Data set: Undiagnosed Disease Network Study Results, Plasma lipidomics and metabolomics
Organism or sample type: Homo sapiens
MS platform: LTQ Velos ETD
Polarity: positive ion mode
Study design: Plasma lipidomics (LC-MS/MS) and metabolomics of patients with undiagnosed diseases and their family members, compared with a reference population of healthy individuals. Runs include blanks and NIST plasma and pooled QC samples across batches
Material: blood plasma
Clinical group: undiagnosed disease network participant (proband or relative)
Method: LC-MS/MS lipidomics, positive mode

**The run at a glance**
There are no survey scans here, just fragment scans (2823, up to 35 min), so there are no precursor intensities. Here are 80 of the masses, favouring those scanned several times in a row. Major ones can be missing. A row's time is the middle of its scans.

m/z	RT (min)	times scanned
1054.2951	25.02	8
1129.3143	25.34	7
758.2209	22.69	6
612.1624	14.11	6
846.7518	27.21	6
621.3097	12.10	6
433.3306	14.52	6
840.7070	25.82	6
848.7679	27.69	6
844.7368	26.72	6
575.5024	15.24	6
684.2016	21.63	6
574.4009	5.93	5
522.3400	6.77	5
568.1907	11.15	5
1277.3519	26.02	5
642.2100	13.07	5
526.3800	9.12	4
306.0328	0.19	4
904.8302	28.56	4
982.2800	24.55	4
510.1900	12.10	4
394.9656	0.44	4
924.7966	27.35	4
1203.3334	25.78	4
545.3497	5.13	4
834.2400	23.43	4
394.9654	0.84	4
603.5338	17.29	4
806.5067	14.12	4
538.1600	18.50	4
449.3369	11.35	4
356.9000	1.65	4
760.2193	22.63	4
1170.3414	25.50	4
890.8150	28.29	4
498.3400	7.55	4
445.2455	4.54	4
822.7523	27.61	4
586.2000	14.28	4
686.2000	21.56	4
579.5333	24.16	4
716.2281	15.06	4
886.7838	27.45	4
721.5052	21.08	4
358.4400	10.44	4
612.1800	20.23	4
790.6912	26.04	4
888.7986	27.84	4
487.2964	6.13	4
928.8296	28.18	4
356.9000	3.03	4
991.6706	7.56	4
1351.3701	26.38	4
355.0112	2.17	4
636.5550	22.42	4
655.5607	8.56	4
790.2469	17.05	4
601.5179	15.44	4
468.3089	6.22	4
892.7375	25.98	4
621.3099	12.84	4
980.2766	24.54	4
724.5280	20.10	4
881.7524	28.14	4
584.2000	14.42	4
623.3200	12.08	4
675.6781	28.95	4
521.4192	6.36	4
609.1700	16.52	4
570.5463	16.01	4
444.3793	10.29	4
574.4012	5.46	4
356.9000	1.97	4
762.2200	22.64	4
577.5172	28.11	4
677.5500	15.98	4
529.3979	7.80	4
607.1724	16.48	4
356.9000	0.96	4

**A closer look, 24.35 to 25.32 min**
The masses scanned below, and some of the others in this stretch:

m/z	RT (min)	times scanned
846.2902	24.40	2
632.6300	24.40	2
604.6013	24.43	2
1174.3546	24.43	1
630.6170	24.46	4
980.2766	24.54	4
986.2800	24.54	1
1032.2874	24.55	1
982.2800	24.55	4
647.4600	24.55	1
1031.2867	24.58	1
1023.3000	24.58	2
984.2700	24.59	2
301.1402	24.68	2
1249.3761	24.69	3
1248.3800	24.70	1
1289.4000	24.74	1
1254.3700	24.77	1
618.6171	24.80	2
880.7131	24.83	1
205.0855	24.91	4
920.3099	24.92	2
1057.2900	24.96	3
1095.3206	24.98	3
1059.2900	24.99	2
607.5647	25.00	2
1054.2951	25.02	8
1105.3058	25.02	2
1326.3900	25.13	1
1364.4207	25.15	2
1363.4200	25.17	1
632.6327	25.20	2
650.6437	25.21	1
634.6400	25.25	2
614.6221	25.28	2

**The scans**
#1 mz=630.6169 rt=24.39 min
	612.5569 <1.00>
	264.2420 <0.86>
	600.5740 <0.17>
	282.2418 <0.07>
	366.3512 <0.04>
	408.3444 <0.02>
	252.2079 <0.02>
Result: Ion formula probably C42H80NO2+. A better scan would help confirm this. Much of the strong signal is not assigned to this ion.

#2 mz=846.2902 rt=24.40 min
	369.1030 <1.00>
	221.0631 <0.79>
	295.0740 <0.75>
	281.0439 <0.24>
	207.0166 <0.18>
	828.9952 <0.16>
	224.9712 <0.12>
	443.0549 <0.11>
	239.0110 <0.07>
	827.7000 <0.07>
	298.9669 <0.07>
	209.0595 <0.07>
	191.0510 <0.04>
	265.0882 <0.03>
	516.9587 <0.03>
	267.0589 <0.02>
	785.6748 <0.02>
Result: Likely siloxane background ion. A better scan would help confirm this. Estimated probability 0.93.

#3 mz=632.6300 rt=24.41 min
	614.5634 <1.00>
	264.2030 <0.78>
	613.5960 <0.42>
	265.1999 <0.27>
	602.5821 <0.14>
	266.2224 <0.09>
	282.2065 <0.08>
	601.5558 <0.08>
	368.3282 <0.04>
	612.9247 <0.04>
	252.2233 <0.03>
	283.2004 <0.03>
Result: Ion formula C42H82NO2+; adduct and structure open. A better scan would help confirm this. Much of the strong signal is not assigned to this ion.

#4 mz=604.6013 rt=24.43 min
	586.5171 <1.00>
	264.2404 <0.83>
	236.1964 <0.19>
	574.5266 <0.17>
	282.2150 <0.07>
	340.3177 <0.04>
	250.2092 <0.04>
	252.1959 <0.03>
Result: Ion formula C40H78NO2+; adduct and structure open. A better scan would help confirm this. Much of the strong signal is not assigned to this ion.

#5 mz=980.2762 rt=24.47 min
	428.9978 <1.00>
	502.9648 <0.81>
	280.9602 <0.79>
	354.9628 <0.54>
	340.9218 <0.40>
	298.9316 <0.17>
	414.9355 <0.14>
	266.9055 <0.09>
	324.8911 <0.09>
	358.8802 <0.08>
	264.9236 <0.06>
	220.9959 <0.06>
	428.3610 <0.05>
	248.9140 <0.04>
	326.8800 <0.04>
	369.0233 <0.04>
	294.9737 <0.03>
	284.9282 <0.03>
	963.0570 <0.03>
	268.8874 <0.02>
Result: Likely siloxane background ion. A better scan would help confirm this. Estimated probability 0.93.

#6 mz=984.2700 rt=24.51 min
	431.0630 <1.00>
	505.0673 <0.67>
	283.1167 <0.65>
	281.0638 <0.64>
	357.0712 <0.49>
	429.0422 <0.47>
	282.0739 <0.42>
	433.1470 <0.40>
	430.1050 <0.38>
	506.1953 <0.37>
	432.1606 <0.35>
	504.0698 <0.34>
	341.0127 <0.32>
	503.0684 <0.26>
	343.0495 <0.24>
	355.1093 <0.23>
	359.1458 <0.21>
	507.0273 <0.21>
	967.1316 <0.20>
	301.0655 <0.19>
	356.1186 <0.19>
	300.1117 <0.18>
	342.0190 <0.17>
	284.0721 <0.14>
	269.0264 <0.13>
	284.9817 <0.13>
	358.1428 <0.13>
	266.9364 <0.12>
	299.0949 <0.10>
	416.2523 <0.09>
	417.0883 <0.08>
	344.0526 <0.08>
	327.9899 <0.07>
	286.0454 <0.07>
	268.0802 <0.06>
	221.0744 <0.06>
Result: Likely siloxane background ion. A better scan would help confirm this. Estimated probability 0.89.

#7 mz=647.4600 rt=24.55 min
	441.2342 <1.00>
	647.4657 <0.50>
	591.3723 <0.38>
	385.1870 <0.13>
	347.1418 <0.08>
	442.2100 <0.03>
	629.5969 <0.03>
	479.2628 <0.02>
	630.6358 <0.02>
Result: Ion formula probably C42H64O3P+. A better scan would help confirm this. Much of the strong signal is not assigned to this ion.

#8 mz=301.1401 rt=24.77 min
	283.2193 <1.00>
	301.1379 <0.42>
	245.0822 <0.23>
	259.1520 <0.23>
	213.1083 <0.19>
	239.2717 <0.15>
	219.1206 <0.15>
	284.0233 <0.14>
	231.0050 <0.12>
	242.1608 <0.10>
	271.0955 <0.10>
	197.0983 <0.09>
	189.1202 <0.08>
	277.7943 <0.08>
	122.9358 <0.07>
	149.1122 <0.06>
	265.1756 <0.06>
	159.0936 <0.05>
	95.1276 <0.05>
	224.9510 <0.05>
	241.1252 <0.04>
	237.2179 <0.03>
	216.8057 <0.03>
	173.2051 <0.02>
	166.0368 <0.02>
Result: Ion formula probably C16H22NaO4+. Much of the strong signal is not assigned to this ion.

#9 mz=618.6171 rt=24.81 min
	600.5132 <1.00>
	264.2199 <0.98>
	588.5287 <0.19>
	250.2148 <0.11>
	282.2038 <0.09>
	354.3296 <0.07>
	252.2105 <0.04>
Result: Ion formula C41H80NO2+; adduct and structure open. A better scan would help confirm this. Much of the strong signal is not assigned to this ion.

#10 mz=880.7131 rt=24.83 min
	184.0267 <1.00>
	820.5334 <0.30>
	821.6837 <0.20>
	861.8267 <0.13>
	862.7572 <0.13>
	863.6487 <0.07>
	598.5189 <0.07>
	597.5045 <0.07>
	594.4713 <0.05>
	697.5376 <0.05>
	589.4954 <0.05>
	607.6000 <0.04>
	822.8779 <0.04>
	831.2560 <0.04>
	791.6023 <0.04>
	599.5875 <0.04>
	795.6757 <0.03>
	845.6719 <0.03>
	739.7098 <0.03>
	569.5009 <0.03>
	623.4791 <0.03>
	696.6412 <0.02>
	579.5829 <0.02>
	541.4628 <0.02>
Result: Ion formula probably C52H99NO7P+.

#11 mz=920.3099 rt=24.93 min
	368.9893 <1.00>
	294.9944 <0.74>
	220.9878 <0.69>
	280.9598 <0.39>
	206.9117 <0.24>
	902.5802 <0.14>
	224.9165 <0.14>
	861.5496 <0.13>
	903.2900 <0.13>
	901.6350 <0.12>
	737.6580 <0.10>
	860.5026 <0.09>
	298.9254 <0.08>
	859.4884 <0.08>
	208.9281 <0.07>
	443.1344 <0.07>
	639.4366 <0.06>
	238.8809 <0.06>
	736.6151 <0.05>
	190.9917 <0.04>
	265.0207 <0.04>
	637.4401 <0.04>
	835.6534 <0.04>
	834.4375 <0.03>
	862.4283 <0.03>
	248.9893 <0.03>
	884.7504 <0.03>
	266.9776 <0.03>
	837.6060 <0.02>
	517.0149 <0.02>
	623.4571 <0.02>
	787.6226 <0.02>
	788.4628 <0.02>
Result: Likely siloxane background ion. A better scan would help confirm this. Estimated probability 0.93.

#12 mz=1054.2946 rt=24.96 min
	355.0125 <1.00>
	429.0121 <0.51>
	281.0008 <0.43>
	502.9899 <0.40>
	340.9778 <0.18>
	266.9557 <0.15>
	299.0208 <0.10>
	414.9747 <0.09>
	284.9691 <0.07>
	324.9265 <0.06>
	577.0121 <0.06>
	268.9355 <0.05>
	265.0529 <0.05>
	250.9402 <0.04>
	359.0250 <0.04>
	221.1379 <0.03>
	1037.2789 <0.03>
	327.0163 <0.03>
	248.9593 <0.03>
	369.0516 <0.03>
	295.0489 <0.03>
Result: Likely siloxane background ion. A better scan would help confirm this. Estimated probability 0.93.

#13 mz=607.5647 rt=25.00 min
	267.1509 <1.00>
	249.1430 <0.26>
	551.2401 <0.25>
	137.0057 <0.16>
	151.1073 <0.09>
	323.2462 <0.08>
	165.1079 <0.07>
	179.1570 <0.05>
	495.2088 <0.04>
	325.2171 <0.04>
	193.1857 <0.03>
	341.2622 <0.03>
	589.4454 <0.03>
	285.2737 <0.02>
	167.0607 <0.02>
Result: Ion formula C39H75O4+; adduct and structure open. A better scan would help confirm this. Much of the strong signal is not assigned to this ion.

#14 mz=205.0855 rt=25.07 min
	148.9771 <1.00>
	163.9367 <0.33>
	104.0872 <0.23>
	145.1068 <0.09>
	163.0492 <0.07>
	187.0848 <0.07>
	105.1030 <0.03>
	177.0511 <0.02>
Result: Ion formula probably C12H13O3+. A better scan would help confirm this. Much of the strong signal is not assigned to this ion.

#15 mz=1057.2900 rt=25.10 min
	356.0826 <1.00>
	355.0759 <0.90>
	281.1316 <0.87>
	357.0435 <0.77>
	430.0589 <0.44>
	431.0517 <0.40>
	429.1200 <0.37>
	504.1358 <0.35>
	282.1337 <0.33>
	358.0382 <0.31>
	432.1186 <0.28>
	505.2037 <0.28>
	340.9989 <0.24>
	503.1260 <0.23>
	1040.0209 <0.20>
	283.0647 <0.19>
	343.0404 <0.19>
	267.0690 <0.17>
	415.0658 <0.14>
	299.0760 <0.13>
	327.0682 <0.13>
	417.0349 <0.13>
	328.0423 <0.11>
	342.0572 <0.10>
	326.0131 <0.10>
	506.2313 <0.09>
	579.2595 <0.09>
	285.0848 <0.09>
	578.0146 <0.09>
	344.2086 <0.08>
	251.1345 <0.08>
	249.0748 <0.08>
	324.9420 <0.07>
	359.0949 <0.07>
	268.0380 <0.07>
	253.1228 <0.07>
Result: Likely siloxane background ion. A better scan would help confirm this. Estimated probability 0.93.

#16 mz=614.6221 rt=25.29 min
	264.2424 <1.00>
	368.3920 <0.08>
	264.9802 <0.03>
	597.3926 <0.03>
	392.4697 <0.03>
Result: Ion formula C42H80NO+; adduct and structure open. A better scan would help confirm this.

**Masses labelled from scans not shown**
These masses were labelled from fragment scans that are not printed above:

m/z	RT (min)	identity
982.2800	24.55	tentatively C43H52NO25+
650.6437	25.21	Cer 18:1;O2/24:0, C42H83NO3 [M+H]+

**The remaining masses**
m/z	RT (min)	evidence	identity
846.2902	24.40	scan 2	probably a siloxane background ion
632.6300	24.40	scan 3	probably C42H82NO2+ (the spectrum may be mixed)
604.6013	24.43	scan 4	probably C40H78NO2+ (the spectrum may be mixed)
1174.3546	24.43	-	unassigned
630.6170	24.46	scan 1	tentatively C42H80NO2+ (the spectrum may be mixed)
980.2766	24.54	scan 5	probably a siloxane background ion
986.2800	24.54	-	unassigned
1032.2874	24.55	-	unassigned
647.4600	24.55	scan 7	tentatively C42H64O3P+ (the spectrum may be mixed)
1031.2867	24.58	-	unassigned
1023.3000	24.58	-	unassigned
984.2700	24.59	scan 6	probably a siloxane background ion
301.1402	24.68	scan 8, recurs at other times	tentatively C16H22NaO4+ (the spectrum may be mixed) (perhaps background, or a peak's tail)
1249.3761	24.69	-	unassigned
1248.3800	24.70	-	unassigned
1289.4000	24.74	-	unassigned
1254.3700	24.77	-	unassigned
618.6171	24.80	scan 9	probably C41H80NO2+ (the spectrum may be mixed)
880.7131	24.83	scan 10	tentatively C52H99NO7P+
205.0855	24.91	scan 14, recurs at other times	tentatively C12H13O3+ (the spectrum may be mixed) (perhaps background, or a peak's tail)
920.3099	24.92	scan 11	probably a siloxane background ion
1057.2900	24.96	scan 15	probably a siloxane background ion
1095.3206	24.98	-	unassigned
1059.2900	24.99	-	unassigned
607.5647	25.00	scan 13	probably C39H75O4+ (the spectrum may be mixed)
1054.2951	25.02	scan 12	probably a siloxane background ion
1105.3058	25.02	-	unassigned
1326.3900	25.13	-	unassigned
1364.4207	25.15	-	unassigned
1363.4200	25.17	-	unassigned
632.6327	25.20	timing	probably [M+H-H2O]+ of the molecule that gives 650.6437 (Cer 18:1;O2/24:0)
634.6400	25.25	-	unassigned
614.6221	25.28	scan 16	probably C42H80NO+

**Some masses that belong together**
- At 25.21 min, 2 masses probably come from one molecule, Cer 18:1;O2/24:0 (C42H83NO3): 650.6437 [M+H]+ and 632.6327 [M+H-H2O]+.